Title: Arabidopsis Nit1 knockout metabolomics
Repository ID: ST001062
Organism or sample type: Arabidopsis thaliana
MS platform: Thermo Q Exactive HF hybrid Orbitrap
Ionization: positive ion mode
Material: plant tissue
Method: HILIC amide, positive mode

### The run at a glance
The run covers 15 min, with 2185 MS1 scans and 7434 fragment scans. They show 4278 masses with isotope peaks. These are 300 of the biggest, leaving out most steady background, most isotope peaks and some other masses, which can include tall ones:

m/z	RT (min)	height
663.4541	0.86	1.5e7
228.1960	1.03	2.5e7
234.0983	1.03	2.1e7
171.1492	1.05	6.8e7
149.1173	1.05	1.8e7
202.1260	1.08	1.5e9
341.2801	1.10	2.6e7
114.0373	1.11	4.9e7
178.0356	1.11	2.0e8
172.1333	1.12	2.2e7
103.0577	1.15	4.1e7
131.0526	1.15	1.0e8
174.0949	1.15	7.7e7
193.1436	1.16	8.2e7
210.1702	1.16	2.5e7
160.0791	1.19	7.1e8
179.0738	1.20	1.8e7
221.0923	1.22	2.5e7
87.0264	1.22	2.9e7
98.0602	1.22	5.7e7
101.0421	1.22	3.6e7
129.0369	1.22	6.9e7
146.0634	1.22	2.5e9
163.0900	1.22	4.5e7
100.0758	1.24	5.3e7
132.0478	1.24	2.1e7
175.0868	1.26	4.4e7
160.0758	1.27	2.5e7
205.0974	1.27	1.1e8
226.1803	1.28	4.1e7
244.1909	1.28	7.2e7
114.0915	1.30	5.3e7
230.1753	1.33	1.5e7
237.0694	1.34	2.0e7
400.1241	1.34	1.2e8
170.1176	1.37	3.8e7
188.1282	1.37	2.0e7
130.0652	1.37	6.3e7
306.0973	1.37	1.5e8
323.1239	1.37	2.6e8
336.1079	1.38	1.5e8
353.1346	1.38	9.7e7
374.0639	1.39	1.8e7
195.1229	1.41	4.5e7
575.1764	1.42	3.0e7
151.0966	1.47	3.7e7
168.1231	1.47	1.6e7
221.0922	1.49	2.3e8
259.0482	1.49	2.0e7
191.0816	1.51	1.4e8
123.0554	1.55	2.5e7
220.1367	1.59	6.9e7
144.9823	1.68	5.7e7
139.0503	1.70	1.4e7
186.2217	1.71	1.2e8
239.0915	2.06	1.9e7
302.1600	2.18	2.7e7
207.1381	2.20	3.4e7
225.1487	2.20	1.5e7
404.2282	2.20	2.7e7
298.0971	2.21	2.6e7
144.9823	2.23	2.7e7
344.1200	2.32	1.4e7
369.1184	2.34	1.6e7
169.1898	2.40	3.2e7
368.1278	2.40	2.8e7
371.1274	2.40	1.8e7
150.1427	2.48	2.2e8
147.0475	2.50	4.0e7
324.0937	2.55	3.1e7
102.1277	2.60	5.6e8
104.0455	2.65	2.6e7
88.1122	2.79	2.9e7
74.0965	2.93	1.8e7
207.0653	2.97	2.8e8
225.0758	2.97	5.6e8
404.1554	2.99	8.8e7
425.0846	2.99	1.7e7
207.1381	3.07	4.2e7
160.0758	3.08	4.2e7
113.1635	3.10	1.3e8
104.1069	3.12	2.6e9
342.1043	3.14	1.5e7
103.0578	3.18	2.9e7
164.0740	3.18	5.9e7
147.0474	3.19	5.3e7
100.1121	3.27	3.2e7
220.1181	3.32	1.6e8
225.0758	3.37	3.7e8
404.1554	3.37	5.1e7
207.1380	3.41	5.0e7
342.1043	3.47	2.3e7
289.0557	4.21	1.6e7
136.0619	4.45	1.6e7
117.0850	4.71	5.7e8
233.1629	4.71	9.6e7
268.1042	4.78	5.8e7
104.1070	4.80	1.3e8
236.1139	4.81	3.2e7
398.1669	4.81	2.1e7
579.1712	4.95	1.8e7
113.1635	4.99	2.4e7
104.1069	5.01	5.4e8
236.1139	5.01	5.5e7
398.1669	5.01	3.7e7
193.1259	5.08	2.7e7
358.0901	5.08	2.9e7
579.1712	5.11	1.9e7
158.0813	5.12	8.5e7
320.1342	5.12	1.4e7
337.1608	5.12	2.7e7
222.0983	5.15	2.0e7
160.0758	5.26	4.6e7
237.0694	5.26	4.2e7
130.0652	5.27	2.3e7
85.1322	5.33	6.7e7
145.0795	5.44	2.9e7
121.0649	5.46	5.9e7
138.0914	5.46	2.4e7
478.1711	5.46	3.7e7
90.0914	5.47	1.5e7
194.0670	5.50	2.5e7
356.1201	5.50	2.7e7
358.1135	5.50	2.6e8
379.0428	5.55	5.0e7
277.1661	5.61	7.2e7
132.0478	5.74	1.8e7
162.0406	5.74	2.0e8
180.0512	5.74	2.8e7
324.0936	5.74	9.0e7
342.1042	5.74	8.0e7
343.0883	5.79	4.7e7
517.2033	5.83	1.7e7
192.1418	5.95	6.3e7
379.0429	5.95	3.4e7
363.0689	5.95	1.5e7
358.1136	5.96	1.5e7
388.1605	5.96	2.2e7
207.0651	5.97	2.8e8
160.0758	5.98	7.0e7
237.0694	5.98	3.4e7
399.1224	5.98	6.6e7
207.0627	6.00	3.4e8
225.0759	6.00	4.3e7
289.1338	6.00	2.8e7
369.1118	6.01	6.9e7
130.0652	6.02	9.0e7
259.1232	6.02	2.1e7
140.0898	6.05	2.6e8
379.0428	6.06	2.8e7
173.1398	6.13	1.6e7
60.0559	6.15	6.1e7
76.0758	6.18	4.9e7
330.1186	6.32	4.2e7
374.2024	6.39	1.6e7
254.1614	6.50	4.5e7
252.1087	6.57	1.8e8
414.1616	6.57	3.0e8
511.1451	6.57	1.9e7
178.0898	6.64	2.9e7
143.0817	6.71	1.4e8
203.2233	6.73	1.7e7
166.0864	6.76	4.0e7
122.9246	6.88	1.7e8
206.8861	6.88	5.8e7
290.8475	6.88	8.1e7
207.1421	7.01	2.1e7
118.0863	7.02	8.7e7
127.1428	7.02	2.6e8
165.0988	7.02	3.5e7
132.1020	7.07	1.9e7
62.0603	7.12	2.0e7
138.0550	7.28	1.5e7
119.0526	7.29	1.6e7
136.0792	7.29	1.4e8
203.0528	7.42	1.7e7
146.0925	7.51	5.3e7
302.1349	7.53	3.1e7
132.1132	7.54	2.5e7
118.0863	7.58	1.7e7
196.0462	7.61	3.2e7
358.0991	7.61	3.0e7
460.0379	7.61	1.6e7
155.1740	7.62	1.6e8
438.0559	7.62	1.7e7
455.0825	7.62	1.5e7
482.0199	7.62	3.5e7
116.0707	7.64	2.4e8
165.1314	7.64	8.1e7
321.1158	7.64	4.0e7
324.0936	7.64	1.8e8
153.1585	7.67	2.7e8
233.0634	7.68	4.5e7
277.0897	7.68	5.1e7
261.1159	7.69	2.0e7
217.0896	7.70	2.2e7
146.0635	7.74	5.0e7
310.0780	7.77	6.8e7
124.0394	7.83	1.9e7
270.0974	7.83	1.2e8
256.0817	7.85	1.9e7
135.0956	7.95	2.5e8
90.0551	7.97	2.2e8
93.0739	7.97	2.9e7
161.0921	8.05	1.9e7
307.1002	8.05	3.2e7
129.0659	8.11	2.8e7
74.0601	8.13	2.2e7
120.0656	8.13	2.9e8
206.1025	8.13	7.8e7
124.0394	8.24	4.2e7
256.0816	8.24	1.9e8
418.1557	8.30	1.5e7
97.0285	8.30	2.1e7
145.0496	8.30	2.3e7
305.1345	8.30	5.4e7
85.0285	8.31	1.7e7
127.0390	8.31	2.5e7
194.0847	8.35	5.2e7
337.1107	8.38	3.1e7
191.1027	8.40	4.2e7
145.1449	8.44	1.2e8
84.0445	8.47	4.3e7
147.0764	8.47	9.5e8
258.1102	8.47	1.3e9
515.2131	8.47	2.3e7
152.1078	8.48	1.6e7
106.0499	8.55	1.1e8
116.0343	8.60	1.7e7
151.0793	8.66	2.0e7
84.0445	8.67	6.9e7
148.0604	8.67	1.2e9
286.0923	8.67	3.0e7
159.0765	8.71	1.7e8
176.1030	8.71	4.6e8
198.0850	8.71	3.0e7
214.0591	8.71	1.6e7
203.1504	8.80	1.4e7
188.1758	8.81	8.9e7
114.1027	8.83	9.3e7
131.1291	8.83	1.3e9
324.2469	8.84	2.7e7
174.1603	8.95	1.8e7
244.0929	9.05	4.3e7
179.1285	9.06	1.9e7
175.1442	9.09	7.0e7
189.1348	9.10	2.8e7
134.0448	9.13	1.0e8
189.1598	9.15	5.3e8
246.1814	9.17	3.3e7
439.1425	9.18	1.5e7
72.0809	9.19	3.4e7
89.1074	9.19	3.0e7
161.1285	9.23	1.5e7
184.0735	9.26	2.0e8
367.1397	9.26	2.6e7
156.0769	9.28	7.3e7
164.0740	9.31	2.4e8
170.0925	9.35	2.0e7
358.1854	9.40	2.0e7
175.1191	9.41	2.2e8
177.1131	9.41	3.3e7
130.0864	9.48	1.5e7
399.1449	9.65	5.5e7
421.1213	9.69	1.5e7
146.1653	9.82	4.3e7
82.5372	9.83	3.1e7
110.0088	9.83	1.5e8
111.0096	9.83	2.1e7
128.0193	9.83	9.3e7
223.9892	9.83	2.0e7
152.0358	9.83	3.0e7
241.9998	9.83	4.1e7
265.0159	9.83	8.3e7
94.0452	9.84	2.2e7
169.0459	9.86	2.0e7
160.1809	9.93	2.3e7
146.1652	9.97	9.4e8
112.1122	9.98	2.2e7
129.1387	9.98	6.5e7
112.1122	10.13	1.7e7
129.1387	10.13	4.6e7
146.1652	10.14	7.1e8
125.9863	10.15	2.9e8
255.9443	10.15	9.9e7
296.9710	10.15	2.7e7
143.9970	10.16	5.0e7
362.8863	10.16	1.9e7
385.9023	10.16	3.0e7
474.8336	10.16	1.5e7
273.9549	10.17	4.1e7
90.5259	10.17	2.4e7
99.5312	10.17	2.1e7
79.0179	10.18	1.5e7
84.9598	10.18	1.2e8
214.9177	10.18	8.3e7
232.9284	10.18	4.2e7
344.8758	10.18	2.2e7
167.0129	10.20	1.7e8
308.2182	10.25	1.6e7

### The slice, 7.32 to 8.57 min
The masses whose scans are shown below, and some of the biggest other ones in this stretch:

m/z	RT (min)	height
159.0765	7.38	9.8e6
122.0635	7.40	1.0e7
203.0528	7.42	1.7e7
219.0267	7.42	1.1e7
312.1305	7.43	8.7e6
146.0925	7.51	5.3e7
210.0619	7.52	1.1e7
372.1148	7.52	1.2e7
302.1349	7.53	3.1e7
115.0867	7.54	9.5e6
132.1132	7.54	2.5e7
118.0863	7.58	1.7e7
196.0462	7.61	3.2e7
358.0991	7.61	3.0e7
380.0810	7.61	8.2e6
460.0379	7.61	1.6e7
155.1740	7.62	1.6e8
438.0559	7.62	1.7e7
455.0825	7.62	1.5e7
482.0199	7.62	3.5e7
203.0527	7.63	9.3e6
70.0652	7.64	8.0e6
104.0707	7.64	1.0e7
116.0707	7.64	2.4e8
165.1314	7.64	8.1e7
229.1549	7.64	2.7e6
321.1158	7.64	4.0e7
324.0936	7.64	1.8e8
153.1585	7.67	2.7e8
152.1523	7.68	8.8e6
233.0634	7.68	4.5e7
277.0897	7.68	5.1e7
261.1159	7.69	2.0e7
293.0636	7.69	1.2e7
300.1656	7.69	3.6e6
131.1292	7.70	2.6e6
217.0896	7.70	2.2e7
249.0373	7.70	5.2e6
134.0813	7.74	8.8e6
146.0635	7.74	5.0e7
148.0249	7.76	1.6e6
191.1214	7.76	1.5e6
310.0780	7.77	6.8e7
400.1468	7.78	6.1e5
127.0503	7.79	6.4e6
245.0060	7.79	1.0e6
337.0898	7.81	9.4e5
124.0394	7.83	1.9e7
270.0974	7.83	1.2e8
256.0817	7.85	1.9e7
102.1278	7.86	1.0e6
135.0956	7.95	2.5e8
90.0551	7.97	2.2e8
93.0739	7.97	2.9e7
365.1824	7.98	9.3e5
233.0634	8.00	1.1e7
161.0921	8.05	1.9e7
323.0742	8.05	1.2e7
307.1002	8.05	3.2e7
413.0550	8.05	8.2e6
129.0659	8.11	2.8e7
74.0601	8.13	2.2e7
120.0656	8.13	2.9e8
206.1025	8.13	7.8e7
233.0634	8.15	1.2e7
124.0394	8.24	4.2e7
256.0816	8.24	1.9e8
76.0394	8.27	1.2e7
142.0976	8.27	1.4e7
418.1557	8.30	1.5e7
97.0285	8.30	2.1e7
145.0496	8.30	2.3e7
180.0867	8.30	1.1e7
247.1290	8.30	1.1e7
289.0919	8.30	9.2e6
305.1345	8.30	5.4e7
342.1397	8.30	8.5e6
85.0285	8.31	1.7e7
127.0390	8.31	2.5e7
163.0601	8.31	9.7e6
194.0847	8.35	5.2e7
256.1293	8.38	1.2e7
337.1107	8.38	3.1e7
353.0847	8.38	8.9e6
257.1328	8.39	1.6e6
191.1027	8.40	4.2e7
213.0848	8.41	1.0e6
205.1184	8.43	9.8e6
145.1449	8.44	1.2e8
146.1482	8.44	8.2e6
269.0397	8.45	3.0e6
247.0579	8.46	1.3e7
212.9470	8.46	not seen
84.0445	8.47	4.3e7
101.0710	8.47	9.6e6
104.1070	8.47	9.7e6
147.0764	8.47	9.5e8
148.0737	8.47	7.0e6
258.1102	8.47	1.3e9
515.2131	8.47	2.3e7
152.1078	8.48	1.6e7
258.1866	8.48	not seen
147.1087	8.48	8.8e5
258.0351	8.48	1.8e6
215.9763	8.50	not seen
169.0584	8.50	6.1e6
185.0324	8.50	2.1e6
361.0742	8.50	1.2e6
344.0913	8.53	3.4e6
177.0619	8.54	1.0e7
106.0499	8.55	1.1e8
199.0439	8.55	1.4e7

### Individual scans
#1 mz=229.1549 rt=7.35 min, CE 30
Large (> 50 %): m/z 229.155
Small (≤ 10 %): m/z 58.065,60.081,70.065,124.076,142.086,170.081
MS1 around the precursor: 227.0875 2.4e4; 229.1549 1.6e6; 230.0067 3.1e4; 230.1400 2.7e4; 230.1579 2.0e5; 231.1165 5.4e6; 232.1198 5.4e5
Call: [M]+ of C11H21N2O3, probably Tmap, CC(C(=O)N1CCCC1C(=O)[O-])[N+](C)(C)C. Confidence 0.71.
Structure candidates for C11H20N2O3 [M]+, most likely first: Tmap, CC(C(=O)N1CCCC1C(=O)[O-])[N+](C)(C)C (0.71) | something else (0.29)
Annotated peaks: 229.155 = C11H21N2O3+ (precursor) | 170.081 = C8H12NO3+ (loss of C3H9N) | 142.086 = C7H12NO2+ (loss of C4H9NO) | 124.076 = C7H10NO+ | 70.065 = C4H8N+ pyrrolinium (proline/pyrrolidine immonium) | 60.081 = C3H10N+ protonated trimethylamine | 58.065 = C3H8N+

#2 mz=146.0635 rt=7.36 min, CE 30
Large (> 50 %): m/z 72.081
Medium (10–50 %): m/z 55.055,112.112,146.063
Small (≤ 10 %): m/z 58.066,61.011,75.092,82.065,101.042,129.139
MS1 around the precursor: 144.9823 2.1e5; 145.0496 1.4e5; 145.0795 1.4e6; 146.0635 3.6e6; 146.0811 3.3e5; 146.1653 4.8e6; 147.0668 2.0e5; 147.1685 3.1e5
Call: C6H12NOS+; most likely C6H11NOS as [M+H]+. No structure assigned. Confidence 0.89. The spectrum may be mixed.
Structure candidates for C6H11NOS [M+H]+, most likely first: 2-propan-2-yl-1,3-thiazolidin-4-one, CC(C)C1NC(=O)CS1 (0.07) | 6,6-dimethylthiomorpholin-3-one, CC1(C)CNC(=O)CS1 (0.05) | 2-propyl-1,3-thiazolidin-4-one, CCCC1NC(=O)CS1 (0.04) | something else (0.84)
Annotated peaks: 146.063 = C6H12NOS+ (precursor) | 101.042 = C5H9S+ (loss of CH3NO) | 82.065 = C5H8N+ (loss of CH4OS) | 72.081 = C4H10N+ (loss of C2H2OS) | 61.011 = C2H5S+ (loss of C4H7NO) | 58.066 = C3H8N+ (loss of C3H4OS) | 55.055 = C4H7+ (loss of C2H5NOS)

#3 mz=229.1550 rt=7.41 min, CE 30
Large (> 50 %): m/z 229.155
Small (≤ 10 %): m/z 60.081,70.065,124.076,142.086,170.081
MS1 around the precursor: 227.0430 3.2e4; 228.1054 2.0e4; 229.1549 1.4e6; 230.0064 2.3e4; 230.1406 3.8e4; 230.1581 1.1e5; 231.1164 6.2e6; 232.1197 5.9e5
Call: [M]+ of C11H21N2O3, probably Tmap, CC(C(=O)N1CCCC1C(=O)[O-])[N+](C)(C)C. Confidence 0.70.
Structure candidates for C11H20N2O3 [M]+, most likely first: Tmap, CC(C(=O)N1CCCC1C(=O)[O-])[N+](C)(C)C (0.70) | something else (0.30)
Annotated peaks: 229.155 = C11H21N2O3+ (precursor) | 170.081 = C8H12NO3+ (loss of C3H9N) | 142.086 = C7H12NO2+ (loss of C4H9NO) | 124.076 = C7H10NO+ | 70.065 = C4H8N+ pyrrolinium (proline/pyrrolidine immonium) | 60.081 = C3H10N+ protonated trimethylamine

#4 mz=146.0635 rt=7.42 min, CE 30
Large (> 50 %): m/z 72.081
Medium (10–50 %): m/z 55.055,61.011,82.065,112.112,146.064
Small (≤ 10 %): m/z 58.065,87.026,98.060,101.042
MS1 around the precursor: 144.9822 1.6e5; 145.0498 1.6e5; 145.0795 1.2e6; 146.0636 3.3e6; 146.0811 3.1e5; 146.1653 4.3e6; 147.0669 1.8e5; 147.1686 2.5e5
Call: [M+H]+ of C6H11NOS; a weak lead is 5-methylsulfinylpentyl nitrile, C[S+]([O-])CCCCC#N or something close to it. Confidence 0.51. Class: Sulfoxides. The spectrum may be mixed.
Structure candidates for C6H11NOS [M+H]+, most likely first: 5-methylsulfinylpentyl nitrile, C[S+]([O-])CCCCC#N (0.38) | something else (0.62)
Annotated peaks: 146.064 = C6H12NOS+ (precursor) | 101.042 = C5H9S+ (loss of CH3NO) | 98.060 = C5H8NO+ (loss of CH4S) | 87.026 = C4H7S+ (loss of C2H5NO) | 82.065 = C5H8N+ (loss of CH4OS) | 72.081 = C4H10N+ (loss of C2H2OS) | 61.011 = C2H5S+ (loss of C4H7NO) | 58.065 = C3H8N+ (loss of C3H4OS) | 55.055 = C4H7+ (loss of C2H5NOS)

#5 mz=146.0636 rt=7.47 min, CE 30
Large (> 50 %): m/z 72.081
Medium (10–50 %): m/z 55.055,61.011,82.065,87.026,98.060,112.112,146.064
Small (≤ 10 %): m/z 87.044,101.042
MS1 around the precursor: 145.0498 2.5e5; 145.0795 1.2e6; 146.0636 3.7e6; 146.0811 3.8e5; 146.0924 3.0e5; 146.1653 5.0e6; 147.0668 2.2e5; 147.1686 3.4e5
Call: [M+H]+ of C6H11NOS; a weak lead is 5-methylsulfinylpentyl nitrile, C[S+]([O-])CCCCC#N or something close to it. Confidence 0.51. The spectrum may be mixed.
Structure candidates for C6H11NOS [M+H]+, most likely first: 5-methylsulfinylpentyl nitrile, C[S+]([O-])CCCCC#N (0.38) | something else (0.62)
Annotated peaks: 146.064 = C6H12NOS+ (precursor) | 101.042 = C5H9S+ (loss of CH3NO) | 98.060 = C5H8NO+ (loss of CH4S) | 87.026 = C4H7S+ (loss of C2H5NO) | 82.065 = C5H8N+ (loss of CH4OS) | 72.081 = C4H10N+ (loss of C2H2OS) | 61.011 = C2H5S+ (loss of C4H7NO) | 55.055 = C4H7+ (loss of C2H5NOS)

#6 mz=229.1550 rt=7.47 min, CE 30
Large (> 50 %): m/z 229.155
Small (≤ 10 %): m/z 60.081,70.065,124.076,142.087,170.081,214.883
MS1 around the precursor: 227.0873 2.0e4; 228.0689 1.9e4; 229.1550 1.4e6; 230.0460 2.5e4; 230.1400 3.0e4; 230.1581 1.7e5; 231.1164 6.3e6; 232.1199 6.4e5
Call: [M]+ of C11H21N2O3; best candidate, uncertain: Tmap, CC(C(=O)N1CCCC1C(=O)[O-])[N+](C)(C)C. Confidence 0.70.
Structure candidates for C11H20N2O3 [M]+, most likely first: Tmap, CC(C(=O)N1CCCC1C(=O)[O-])[N+](C)(C)C (0.70) | something else (0.30)
Annotated peaks: 229.155 = C11H21N2O3+ (precursor) | 170.081 = C8H12NO3+ (loss of C3H9N) | 142.087 = C7H12NO2+ (loss of C4H9NO) | 124.076 = C7H10NO+ | 70.065 = C4H8N+ | 60.081 = C3H10N+

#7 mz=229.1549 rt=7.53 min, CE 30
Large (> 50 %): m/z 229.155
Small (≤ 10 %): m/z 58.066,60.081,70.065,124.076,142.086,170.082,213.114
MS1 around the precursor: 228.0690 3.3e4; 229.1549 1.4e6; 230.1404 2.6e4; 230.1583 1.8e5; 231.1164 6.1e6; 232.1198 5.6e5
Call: [M]+ of C11H21N2O3; best candidate, uncertain: Tmap, CC(C(=O)N1CCCC1C(=O)[O-])[N+](C)(C)C. Confidence 0.70.
Structure candidates for C11H20N2O3 [M]+, most likely first: Tmap, CC(C(=O)N1CCCC1C(=O)[O-])[N+](C)(C)C (0.70) | something else (0.30)
Annotated peaks: 229.155 = C11H21N2O3+ (precursor) | 170.082 = C8H12NO3+ (loss of C3H9N) | 142.086 = C7H12NO2+ (loss of C4H9NO) | 124.076 = C7H10NO+ | 70.065 = C4H8N+ | 60.081 = C3H10N+ | 58.066 = C3H8N+

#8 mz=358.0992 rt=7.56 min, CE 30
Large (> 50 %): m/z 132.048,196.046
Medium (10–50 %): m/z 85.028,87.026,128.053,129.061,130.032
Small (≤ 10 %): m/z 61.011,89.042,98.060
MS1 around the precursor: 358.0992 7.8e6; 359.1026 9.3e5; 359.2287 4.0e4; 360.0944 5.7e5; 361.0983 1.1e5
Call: [M+H]+ of C12H23NO7S2; a weak lead is CS(=O)CCCCC(=NO)SC1OC(CO)C(O)C(O)C1O or something close to it. Confidence 0.54.
Structure candidates for C12H23NO7S2 [M+H]+, most likely first: CS(=O)CCCCC(=NO)SC1OC(CO)C(O)C(O)C1O (0.40) | something else (0.60)
Annotated peaks: 196.046 = C6H14NO2S2+ | 132.048 = C5H10NOS+ | 130.032 = C5H8NOS+ | 128.053 = C6H10NS+ | 98.060 = C5H8NO+ | 89.042 = C4H9S+ | 87.026 = C4H7S+ | 85.028 = C4H5O2+ | 61.011 = C2H5S+

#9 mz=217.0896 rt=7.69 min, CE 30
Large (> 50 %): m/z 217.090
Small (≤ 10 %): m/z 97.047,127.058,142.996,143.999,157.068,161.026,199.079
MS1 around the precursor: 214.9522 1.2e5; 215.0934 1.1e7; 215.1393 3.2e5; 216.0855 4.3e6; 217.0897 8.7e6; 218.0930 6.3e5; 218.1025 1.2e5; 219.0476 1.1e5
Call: Losses from the precursor: H2O to 199.079, C2H4O2 to 157.068. Ranked ion formulas (unconfirmed): C10H17O3S+, score 0.72. Assuming C10H17O3S+: fragments: 199.079 C10H15O2S+, 157.068 C8H13OS+, 127.058 C7H11S+. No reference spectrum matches.

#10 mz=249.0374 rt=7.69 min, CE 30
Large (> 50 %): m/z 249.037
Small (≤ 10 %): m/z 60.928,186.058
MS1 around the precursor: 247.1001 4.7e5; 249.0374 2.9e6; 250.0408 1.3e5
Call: Ion formula C7H14KO7+; adduct and structure open. Another ion of the same compound would help confirm this.

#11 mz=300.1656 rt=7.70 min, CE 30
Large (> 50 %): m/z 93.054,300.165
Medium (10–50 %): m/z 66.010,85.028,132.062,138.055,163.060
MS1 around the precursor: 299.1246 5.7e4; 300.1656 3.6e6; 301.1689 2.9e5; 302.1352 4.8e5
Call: Ion formula probably C11H26NO8+. Confidence 0.82.
Annotated peaks: 300.165 = C11H26NO8+ (precursor) | 163.060 = C6H11O5+ | 93.054 = C3H9O3+ | 85.028 = C4H5O2+ | 66.010 = C4H2O+•

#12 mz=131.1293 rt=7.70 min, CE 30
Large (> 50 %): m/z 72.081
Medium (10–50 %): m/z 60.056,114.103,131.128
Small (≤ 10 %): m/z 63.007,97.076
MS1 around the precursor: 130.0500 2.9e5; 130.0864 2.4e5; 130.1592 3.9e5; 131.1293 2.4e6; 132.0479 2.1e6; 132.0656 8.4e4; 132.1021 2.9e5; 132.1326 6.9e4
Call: [M+H]+ of C5H14N4; probably Agmatine, N=C(N)NCCCCN or a near isomer. Confidence 0.87.
Structure candidates for C5H14N4 [M+H]+, most likely first: Agmatine, N=C(N)NCCCCN (0.47) | something else (0.53)
Annotated peaks: 131.128 = C5H15N4+ (precursor) | 114.103 = C5H12N3+ (loss of NH3) | 72.081 = C4H10N+ (loss of CH5N3)

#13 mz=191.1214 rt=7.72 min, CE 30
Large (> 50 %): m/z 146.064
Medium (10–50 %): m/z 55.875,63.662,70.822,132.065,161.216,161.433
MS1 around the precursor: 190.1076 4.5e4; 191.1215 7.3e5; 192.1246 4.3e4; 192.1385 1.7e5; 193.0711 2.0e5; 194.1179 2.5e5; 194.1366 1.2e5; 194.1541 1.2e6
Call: C8H19N2OS+; most likely C8H18N2OS as [M+H]+. No structure assigned. Confidence 0.89.
Annotated peaks: 146.064 = C6H12NOS+ (loss of C2H7N)

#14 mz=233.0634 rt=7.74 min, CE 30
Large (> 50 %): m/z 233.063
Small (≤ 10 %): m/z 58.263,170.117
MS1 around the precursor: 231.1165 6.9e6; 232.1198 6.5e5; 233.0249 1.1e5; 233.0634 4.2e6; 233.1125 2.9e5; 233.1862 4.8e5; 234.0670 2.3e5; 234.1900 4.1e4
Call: Ion formula C7H14NaO7+; adduct and structure open. This scan alone may not settle the call.

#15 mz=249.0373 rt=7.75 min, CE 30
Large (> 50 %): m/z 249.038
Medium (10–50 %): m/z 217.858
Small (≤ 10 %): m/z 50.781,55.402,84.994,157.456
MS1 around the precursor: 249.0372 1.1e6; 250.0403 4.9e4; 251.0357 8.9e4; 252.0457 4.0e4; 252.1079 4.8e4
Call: Ion formula C7H14KO7+; adduct and structure open. Another ion of the same compound would help confirm this.

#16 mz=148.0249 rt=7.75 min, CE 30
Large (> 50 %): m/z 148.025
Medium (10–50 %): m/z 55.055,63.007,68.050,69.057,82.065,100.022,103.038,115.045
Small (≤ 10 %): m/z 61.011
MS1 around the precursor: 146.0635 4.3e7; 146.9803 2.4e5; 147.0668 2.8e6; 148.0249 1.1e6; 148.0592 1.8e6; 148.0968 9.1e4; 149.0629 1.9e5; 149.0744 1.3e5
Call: Ion formula probably C5H10NS2+. This spectrum alone may not be enough to confirm it. Confidence 0.84. The spectrum may be mixed.
Annotated peaks: 148.025 = C5H10NS2+ (precursor) | 100.022 = C4H6NS+ (loss of CH4S) | 82.065 = C5H8N+ (loss of H2S2) | 68.050 = C4H6N+ (loss of CH4S2) | 61.011 = C2H5S+ (loss of C3H5NS) | 55.055 = C4H7+ (loss of CH3NS2)

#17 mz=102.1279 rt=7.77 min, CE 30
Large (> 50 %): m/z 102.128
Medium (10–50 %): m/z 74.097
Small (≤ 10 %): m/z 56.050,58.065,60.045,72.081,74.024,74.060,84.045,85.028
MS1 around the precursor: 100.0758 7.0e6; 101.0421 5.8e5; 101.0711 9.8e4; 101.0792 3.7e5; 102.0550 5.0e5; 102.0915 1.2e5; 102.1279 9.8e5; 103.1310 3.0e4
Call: [M+H]+ of C6H15N; best candidate, uncertain: Triethylamine, CCN(CC)CC. Confidence 0.68.
Structure candidates for C6H15N [M+H]+, most likely first: Triethylamine, CCN(CC)CC (0.68) | hexylamine, CCCCCCN (0.05) | something else (0.27)
Annotated peaks: 102.128 = C6H16N+ (precursor) | 74.097 = C4H12N+ (loss of C2H4) | 72.081 = C4H10N+ (loss of C2H6) | 58.065 = C3H8N+ (loss of C3H8)

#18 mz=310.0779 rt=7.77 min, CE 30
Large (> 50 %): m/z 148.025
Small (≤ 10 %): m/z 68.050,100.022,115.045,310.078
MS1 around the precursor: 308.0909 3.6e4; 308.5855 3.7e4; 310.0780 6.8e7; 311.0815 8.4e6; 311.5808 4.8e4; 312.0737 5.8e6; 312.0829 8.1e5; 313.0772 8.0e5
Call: Ion formula probably C11H20NO5S2+. Confidence 0.51.
Structure candidates for C11H19NO5S2 [M+H]+, most likely first: CSC=CCC(=N)SC1OC(CO)C(O)C(O)C1O (in silico) (0.12) | something else (0.88)
Annotated peaks: 310.078 = C11H20NO5S2+ (precursor) | 148.025 = C5H10NS2+

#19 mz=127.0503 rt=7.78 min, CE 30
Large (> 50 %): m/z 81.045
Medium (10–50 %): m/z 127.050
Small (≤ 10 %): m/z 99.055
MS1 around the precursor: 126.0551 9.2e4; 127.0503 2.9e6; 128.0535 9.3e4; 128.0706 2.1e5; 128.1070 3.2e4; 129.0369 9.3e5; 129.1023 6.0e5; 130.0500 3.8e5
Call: [M+H]+ of C5H6N2O2, probably 4-imidazoleacetic acid, O=C(O)Cc1cnc[nH]1. Confidence 0.79. Class: Azoles.
Structure candidates for C5H6N2O2 [M+H]+, most likely first: 4-imidazoleacetic acid, O=C(O)Cc1cnc[nH]1 (0.79) | something else (0.21)
Annotated peaks: 127.050 = C5H7N2O2+ (precursor) | 81.045 = C4H5N2+ (loss of CH2O2)

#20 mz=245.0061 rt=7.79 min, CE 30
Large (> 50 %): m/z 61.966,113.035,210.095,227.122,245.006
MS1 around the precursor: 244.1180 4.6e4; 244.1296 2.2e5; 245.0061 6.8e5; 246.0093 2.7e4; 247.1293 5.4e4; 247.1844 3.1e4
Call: Ion formula probably C7H10KO7+. Another ion of the same compound would help confirm this. Much of the strong signal is not assigned to this ion.

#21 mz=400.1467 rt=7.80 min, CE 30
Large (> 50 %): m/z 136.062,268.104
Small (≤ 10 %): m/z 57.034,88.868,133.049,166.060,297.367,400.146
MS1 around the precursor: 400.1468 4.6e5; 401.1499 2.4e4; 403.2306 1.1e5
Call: [M+H]+ of C15H21N5O8; a weak lead is Nc1ncnc2c1ncn2C1OC(COC2OC(CO)C(O)C2O)C(O)C1O or something close to it. Confidence 0.51.
Structure candidates for C15H21N5O8 [M+H]+, most likely first: Nc1ncnc2c1ncn2C1OC(COC2OC(CO)C(O)C2O)C(O)C1O (0.34) | Nc1ncnc2c1ncn2C1OC(CO)C(OC2OC(CO)C(O)C2O)C1O (0.18) | Nc1ncnc2c1ncn2C1OC(CO)C(O)C1OC1OC(CO)C(O)C1O (0.11) | Nc1ncnc2c1ncn2C1OC(COC2OCC(O)C(O)C2O)C(O)C1O (0.04) | OCC1OC(Nc2ncnc3c2ncn3C2OC(CO)C(O)C2O)C(O)C1O (0.04) | something else (0.29)
Annotated peaks: 400.146 = C15H22N5O8+ (precursor) | 268.104 = C10H14N5O4+ | 136.062 = C5H6N5+

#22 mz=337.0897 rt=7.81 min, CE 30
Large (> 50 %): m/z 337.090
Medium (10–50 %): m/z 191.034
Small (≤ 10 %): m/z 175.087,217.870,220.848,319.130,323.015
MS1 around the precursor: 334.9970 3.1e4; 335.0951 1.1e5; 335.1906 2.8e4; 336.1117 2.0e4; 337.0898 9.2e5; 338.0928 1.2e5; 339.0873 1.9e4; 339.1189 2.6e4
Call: Ion formula C11H22KO9+; adduct and structure open. Another ion of the same compound would help confirm this.

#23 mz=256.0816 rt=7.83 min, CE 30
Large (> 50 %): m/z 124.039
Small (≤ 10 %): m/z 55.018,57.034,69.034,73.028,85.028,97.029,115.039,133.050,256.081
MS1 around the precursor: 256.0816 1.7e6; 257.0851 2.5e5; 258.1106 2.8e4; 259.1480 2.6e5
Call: [M]+ of C11H14NO6, probably ribosylnicotinic acid, O=C([O-])c1ccc[n+](C2OC(CO)C(O)C2O)c1. Confidence 0.83.
Structure candidates for C11H13NO6 [M]+, most likely first: ribosylnicotinic acid, O=C([O-])c1ccc[n+](C2OC(CO)C(O)C2O)c1 (0.83) | something else (0.17)
Annotated peaks: 256.081 = C11H14NO6+ (precursor) | 133.050 = C5H9O4+ | 124.039 = C6H6NO2+

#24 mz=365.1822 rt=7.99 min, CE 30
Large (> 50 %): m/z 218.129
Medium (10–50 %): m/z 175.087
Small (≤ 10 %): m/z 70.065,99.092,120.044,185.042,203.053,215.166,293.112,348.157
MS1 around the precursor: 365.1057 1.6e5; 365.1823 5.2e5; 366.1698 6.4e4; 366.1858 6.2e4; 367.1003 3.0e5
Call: Ranked ion formulas (unconfirmed): C17H25N4O5+, score 0.90. If right, neutral C17H24N4O5, [M+H]+. Assuming C17H25N4O5+: assigned product ions: 218.129 C12H16N3O+, 175.087 C10H11N2O+, 99.092 C5H11N2+. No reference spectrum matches.

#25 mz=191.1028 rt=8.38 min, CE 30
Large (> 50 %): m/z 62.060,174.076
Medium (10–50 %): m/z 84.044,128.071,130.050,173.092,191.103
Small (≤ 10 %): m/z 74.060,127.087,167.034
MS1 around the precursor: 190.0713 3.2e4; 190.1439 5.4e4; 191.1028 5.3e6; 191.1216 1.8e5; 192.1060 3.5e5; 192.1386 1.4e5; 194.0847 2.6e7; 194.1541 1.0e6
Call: [M+H]+ of C7H14N2O4; best candidate, uncertain: n5-(2-hydroxyethyl)-l-glutamine, NC(CCC(=O)NCCO)C(=O)O. Confidence 0.65. Class: Carboxylic acids and derivatives.
Structure candidates for C7H14N2O4 [M+H]+, most likely first: n5-(2-hydroxyethyl)-l-glutamine, NC(CCC(=O)NCCO)C(=O)O (0.65) | 2-amino-5-(2-aminoethoxy)-5-oxopentanoic acid, NCCOC(=O)CCC(N)C(=O)O (0.12) | something else (0.23)
Annotated peaks: 191.103 = C7H15N2O4+ (precursor) | 174.076 = C7H12NO4+ (loss of NH3) | 173.092 = C7H13N2O3+ (loss of H2O) | 130.050 = C5H8NO3+ (loss of C2H7NO) | 128.071 = C6H10NO2+ (loss of CH5NO2) | 84.044 = C4H6NO+ | 62.060 = C2H8NO+

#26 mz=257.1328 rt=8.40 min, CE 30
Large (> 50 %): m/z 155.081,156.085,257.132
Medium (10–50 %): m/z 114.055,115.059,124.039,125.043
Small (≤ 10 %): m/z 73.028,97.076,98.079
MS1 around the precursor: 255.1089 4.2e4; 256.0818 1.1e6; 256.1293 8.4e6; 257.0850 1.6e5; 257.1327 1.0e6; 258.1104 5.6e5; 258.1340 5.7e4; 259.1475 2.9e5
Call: Ion formula C11H18N3O4+; adduct and structure open. The selected precursor is its M+1 isotope peak. Confidence 0.94.

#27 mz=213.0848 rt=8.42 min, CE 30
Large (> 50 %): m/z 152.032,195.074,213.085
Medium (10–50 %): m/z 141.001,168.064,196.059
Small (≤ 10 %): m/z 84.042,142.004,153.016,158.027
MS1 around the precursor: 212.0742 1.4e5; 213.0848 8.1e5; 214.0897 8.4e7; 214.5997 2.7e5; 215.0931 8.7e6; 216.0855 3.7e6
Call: Comes out with scan 25, and together they fit one molecule, C7H14N2O4, as [M+H]+ there and [M+Na]+ here. From this scan alone: Losses from the precursor: NH3 to 196.059, H2O to 195.074, CH3NO to 168.064, C5H7NO3 to 84.042. No confident formula. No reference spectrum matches.

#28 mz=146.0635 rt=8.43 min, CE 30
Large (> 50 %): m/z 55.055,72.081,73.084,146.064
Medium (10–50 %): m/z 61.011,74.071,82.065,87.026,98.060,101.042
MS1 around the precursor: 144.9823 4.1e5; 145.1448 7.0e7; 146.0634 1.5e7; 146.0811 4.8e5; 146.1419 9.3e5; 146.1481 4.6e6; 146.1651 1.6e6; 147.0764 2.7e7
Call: [M+H]+ of C6H11NOS; best candidate, uncertain: 5-methylsulfinylpentyl nitrile, C[S+]([O-])CCCCC#N. Confidence 0.66.
Structure candidates for C6H11NOS [M+H]+, most likely first: 5-methylsulfinylpentyl nitrile, C[S+]([O-])CCCCC#N (0.66) | something else (0.34)
Annotated peaks: 146.064 = C6H12NOS+ (precursor) | 101.042 = C5H9S+ (loss of CH3NO) | 98.060 = C5H8NO+ (loss of CH4S) | 87.026 = C4H7S+ (loss of C2H5NO) | 82.065 = C5H8N+ (loss of CH4OS) | 72.081 = C4H10N+ (loss of C2H2OS) | 61.011 = C2H5S+ (loss of C4H7NO) | 55.055 = C4H7+ (loss of C2H5NOS)

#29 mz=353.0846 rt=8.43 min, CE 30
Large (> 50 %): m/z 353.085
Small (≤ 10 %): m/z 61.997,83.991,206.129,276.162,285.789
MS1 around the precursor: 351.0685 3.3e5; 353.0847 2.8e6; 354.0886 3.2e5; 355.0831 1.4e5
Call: Ion formula C11H22KO10+; adduct and structure open. Another ion of the same compound would help confirm this.

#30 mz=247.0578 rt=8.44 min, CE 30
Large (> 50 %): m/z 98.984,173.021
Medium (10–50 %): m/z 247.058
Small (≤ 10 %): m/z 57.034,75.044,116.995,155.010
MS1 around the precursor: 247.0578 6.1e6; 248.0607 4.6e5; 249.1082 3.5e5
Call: [M+H]+ of C6H15O8P, probably glycero-3-phospho-(1'-glycerol), O=P(O)(OCC(O)CO)OCC(O)CO. Confidence 0.72.
Structure candidates for C6H15O8P [M+H]+, most likely first: glycero-3-phospho-(1'-glycerol), O=P(O)(OCC(O)CO)OCC(O)CO (0.72) | O=P(O)(OCC(O)CO)OC(CO)CO (0.04) | something else (0.24)
Annotated peaks: 247.058 = C6H16O8P+ (precursor) | 173.021 = C3H10O6P+ (loss of C3H6O2) | 98.984 = H4O4P+

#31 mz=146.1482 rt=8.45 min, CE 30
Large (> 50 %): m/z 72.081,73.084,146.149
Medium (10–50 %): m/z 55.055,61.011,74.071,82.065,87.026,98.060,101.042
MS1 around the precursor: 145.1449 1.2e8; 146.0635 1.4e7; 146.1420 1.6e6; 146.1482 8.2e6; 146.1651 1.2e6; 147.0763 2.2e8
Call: Ion formula C6H17N4+; adduct and structure open. The selected precursor is its M+1 isotope peak. The spectrum may be mixed.

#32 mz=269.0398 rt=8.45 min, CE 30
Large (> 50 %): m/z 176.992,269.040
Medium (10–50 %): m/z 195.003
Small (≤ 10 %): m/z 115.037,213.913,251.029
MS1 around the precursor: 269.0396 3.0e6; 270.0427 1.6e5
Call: Appears at about the same time as scan 30, and together they fit one molecule, C6H15O8P, as [M+H]+ there and [M+Na]+ here. [M+Na]+ of C6H15O8P; best candidate, uncertain: glycero-3-phospho-(1'-glycerol), O=P(O)(OCC(O)CO)OCC(O)CO. Confidence 0.51.
Structure candidates for C6H15O8P [M+Na]+, most likely first: glycero-3-phospho-(1'-glycerol), O=P(O)(OCC(O)CO)OCC(O)CO (0.51) | bis(1,3-dihydroxypropan-2-yl) hydrogen phosphate, O=P(O)(OC(CO)CO)OC(CO)CO (0.07) | O=P(O)(OCC(O)CO)OC(CO)CO (0.04) | something else (0.38)
Annotated peaks: 269.040 = C6H15NaO8P+ (precursor) | 251.029 = C6H13NaO7P+ (loss of H2O) | 195.003 = C3H9NaO6P+ (loss of C3H6O2) | 176.992 = C3H7NaO5P+ (loss of C3H8O3) | 115.037 = C3H8NaO3+

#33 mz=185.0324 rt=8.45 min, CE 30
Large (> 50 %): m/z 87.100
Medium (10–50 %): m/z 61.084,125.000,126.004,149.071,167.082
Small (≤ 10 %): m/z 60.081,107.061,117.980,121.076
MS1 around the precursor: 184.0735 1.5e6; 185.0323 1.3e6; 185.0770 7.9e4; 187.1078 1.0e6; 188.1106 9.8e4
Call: No confident formula. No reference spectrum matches.

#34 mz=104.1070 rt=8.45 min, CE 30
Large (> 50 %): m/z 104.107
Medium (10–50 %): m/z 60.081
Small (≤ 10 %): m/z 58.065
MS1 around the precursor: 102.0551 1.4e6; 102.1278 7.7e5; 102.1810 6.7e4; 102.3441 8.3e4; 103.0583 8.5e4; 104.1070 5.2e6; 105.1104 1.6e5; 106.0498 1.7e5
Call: Ion formula C5H14NO+; adduct and structure open. Possibly formed in the source. Confidence 1.00.
Annotated peaks: 104.107 = C5H14NO+ (precursor) | 60.081 = C3H10N+ (loss of C2H4O) | 58.065 = C3H8N+ (loss of C2H6O)

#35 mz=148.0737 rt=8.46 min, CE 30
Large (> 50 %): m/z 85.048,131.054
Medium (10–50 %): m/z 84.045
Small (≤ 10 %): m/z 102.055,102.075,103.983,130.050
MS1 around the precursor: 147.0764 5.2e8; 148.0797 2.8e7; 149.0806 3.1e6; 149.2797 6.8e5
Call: Small ions: 84.045 C4H6NO+. Often a marker: 84.045 (glutamate or glutamine fragment); isomers are possible. No confident formula. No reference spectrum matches. The spectrum may be mixed.

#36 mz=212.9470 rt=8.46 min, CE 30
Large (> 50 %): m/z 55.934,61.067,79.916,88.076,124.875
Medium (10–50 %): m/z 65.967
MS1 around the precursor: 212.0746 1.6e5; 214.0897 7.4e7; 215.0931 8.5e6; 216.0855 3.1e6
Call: Reads as inorganic or metal-containing ion. Confidence 0.65.

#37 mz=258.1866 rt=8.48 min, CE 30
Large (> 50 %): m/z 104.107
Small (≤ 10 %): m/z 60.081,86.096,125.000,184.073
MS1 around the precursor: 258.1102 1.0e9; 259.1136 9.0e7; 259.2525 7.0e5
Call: Small ions: 104.107 C5H14NO+, 86.096 C5H12N+. Often a marker: 104.107 (choline); isomers are possible. No confident formula. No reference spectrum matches.

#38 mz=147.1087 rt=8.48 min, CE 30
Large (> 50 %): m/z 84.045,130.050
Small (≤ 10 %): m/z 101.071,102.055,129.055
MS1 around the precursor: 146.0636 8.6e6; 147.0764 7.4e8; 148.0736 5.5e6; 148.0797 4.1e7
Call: No confident formula. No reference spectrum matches. The spectrum may be mixed.

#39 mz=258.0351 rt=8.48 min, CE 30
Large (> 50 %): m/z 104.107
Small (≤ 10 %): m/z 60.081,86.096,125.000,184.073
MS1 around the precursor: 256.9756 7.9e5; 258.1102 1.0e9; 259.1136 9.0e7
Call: No confident formula. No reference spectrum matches. The spectrum may be mixed.

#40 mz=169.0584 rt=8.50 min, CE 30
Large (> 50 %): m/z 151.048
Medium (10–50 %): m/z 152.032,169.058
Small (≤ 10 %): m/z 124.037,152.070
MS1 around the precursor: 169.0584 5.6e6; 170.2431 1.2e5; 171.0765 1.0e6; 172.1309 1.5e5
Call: Glutamine, NC(=O)CCC(N)C(=O)O; C5H10N2O3, [M+Na]+. No standard was run. Confidence 0.94.
Structure candidates for C5H10N2O3 [M+Na]+, most likely first: Glutamine, NC(=O)CCC(N)C(=O)O (0.94) | something else (0.06)
Annotated peaks: 169.058 = C5H10N2NaO3+ (precursor) | 152.032 = C5H7NNaO3+ (loss of NH3) | 151.048 = C5H8N2NaO2+ (loss of H2O) | 124.037 = C4H7NNaO2+ (loss of CH3NO)

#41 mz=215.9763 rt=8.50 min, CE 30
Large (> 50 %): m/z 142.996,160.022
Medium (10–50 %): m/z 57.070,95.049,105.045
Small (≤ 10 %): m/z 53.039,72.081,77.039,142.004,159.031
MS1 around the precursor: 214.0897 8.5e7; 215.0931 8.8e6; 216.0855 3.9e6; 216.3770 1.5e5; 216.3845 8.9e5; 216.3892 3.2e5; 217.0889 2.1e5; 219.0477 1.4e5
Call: No confident formula. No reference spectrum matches.

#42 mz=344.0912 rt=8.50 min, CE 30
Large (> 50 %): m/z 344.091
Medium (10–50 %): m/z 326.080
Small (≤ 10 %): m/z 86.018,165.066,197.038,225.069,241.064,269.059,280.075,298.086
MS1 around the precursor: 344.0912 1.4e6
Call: Ion formula probably C13H18N3O6S+. This scan alone may not settle the call. Confidence 0.71.
Annotated peaks: 344.091 = C13H18N3O6S+ (precursor) | 326.080 = C13H16N3O5S+ (loss of H2O) | 298.086 = C12H16N3O4S+ (loss of CH2O2) | 280.075 = C12H14N3O3S+ (loss of CH2O2 + H2O) | 269.059 = C11H13N2O4S+ (loss of C2H5NO2) | 241.064 = C10H13N2O3S+ | 225.069 = C10H13N2O2S+ | 197.038 = C8H9N2O2S+ | 165.066 = C8H9N2O2+

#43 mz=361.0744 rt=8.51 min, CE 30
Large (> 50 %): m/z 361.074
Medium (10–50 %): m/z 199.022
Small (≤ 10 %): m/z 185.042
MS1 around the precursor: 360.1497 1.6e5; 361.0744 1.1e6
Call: [M+Na]+ of C12H18O11; probably ascorbyl glucoside, O=C1OC(C(O)CO)C(O)=C1OC1OC(CO)C(O)C(O)C1O or a near isomer. Confidence 0.81.
Structure candidates for C12H18O11 [M+Na]+, most likely first: ascorbyl glucoside, O=C1OC(C(O)CO)C(O)=C1OC1OC(CO)C(O)C(O)C1O (0.30) | something else (0.70)
Annotated peaks: 361.074 = C12H18NaO11+ (precursor) | 199.022 = C6H8NaO6+ | 185.042 = C6H10NaO5+

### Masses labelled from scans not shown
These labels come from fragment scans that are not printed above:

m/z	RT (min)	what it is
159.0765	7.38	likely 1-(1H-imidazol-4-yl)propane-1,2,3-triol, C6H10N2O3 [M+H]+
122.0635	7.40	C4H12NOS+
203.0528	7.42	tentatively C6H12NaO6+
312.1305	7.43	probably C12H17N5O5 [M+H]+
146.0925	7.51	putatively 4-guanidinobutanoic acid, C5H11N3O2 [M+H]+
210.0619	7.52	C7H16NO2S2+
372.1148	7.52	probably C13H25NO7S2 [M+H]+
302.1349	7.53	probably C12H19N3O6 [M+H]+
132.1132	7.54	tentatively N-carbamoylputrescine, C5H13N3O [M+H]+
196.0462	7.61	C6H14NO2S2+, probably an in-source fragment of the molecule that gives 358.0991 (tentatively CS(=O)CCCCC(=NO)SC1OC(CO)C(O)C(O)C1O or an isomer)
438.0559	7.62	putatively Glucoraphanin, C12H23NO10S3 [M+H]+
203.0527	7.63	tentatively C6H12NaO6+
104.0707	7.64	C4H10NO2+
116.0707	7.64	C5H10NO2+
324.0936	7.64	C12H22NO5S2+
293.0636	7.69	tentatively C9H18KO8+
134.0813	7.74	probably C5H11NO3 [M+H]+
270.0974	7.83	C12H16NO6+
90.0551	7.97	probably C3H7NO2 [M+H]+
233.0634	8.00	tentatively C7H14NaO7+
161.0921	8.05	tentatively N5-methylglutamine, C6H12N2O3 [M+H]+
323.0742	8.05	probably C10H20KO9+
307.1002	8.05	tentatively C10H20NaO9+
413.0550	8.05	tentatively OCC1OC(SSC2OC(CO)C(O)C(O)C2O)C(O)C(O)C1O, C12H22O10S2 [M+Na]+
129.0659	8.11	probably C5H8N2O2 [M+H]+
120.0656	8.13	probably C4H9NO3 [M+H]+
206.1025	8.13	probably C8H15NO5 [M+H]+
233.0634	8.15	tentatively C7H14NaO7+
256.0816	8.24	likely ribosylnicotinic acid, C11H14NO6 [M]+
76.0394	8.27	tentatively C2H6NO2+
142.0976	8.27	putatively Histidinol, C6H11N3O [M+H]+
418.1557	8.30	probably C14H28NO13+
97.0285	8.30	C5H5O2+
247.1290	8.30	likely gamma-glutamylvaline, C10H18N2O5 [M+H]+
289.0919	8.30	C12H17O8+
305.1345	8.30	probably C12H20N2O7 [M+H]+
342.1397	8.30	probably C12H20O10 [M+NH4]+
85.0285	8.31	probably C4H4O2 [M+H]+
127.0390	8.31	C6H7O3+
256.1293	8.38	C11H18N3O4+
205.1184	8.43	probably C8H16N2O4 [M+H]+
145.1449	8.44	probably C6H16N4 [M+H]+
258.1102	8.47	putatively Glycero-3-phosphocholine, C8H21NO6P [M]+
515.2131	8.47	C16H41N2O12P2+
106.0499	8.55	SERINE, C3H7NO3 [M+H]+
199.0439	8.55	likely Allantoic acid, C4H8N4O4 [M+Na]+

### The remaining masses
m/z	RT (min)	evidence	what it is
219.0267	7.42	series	probably a PEG-type polymer or detergent, one of a series with steps of C2H4O
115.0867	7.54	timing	probably [M+H-NH3]+ of the molecule that gives 132.1132 (tentatively N-carbamoylputrescine)
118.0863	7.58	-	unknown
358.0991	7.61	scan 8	tentatively CS(=O)CCCCC(=NO)SC1OC(CO)C(O)C(O)C1O or an isomer, C12H23NO7S2 [M+H]+
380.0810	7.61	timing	probably [M+Na]+ of the molecule that gives 358.0991 (tentatively CS(=O)CCCCC(=NO)SC1OC(CO)C(O)C(O)C1O or an isomer)
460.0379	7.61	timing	probably [M+Na]+ of the molecule that gives 438.0559 (putatively Glucoraphanin)
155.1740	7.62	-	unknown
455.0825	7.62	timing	probably [M+NH4]+ of the molecule that gives 438.0559 (putatively Glucoraphanin)
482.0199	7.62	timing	probably [M+2Na-H]+ of the molecule that gives 438.0559 (putatively Glucoraphanin)
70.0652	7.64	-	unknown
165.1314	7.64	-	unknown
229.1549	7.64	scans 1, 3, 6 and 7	likely Tmap, C11H21N2O3 [M]+
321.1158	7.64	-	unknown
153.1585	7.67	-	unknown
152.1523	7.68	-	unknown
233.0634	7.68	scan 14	probably C7H14NaO7+
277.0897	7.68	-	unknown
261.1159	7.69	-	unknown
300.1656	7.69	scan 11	tentatively C11H26NO8+
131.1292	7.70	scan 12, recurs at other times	likely Agmatine or an isomer, C5H14N4 [M+H]+ (perhaps background, or a peak's tail)
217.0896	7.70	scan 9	unknown
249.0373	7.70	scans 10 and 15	probably C7H14KO7+
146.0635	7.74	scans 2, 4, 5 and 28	tentatively 5-methylsulfinylpentyl nitrile or an isomer, C6H11NOS [M+H]+ (the spectrum may be mixed)
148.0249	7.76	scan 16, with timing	C5H10NS2+, probably an in-source fragment of the molecule that gives 310.0780 (tentatively C11H20NO5S2+)
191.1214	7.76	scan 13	probably C8H18N2OS [M+H]+
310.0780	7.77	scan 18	tentatively C11H20NO5S2+
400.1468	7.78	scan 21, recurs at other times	tentatively Nc1ncnc2c1ncn2C1OC(COC2OC(CO)C(O)C2O)C(O)C1O or an isomer, C15H21N5O8 [M+H]+ (perhaps background, or a peak's tail)
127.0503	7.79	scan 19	likely 4-imidazoleacetic acid, C5H6N2O2 [M+H]+
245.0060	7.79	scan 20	tentatively C7H10KO7+ (the spectrum may be mixed)
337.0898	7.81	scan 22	probably C11H22KO9+
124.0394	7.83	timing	probably an in-source fragment of the molecule that gives 256.0817 (likely ribosylnicotinic acid)
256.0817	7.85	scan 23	likely ribosylnicotinic acid, C11H14NO6 [M]+
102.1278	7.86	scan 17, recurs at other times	tentatively Triethylamine, C6H15N [M+H]+, usually a lab contaminant (perhaps background, or a peak's tail)
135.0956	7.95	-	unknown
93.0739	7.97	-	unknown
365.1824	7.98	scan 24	unknown
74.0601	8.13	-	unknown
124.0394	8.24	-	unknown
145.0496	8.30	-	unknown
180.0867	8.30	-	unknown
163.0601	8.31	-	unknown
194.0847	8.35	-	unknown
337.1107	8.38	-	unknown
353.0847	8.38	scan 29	probably C11H22KO10+
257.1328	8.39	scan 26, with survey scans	probably an isotope peak of 256.1293
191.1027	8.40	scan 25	tentatively n5-(2-hydroxyethyl)-l-glutamine, C7H14N2O4 [M+H]+
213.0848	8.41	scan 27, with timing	probably [M+Na]+ of the molecule that gives 191.1027 (tentatively n5-(2-hydroxyethyl)-l-glutamine)
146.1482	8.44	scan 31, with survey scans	probably an isotope peak of 145.1449
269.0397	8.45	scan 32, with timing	probably [M+Na]+ of the molecule that gives 247.0579 (likely glycero-3-phospho-(1'-glycerol))
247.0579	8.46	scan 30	likely glycero-3-phospho-(1'-glycerol), C6H15O8P [M+H]+
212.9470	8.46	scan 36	probably an inorganic or metal-containing ion (not in the survey scan, so doubtful)
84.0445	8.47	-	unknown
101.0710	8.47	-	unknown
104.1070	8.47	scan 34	C5H14NO+
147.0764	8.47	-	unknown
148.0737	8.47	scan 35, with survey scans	probably an isotope peak of 147.0764
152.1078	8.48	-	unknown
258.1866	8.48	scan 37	unknown
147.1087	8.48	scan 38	unknown
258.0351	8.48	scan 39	unknown
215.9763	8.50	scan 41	unknown
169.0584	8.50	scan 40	Glutamine, C5H10N2O3 [M+Na]+
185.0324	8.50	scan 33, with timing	probably [M+K]+ of the molecule that gives 169.0584 (Glutamine)
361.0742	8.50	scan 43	likely ascorbyl glucoside or an isomer, C12H18O11 [M+Na]+
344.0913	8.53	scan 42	tentatively C13H18N3O6S+
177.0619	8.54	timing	probably [M+H]+ of the molecule that gives 199.0439 (likely Allantoic acid)

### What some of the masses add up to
- At 7.54 min, 2 masses probably come from one molecule, tentatively N-carbamoylputrescine (C5H13N3O): 132.1132 [M+H]+ and 115.0867 [M+H-NH3]+.
- At 7.61 min, 3 masses probably come from one molecule, tentatively CS(=O)CCCCC(=NO)SC1OC(CO)C(O)C(O)C1O or an isomer (C12H23NO7S2): 358.0991 [M+H]+, 380.0810 [M+Na]+ and 196.0462 fragment.
- At 7.62 min, 4 masses probably come from one molecule, putatively Glucoraphanin (C12H23NO10S3): 438.0559 [M+H]+, 460.0379 [M+Na]+, 455.0825 [M+NH4]+ and 482.0199 [M+2Na-H]+.
- At 7.85 min, 2 masses probably come from one molecule, likely ribosylnicotinic acid (C11H14NO6): 256.0817 [M]+ and 124.0394 fragment.
- At 8.40 min, 2 masses probably come from one molecule, tentatively n5-(2-hydroxyethyl)-l-glutamine (C7H14N2O4): 191.1027 [M+H]+ and 213.0848 [M+Na]+.
- At 8.46 min, 2 masses probably come from one molecule, likely glycero-3-phospho-(1'-glycerol) (C6H15O8P): 247.0579 [M+H]+ and 269.0397 [M+Na]+.
- At 8.50 min, 2 masses probably come from one molecule, Glutamine (C5H10N2O3): 169.0584 [M+Na]+ and 185.0324 [M+K]+.
- At 8.55 min, 2 masses probably come from one molecule, likely Allantoic acid (C4H8N4O4): 199.0439 [M+Na]+ and 177.0619 [M+H]+.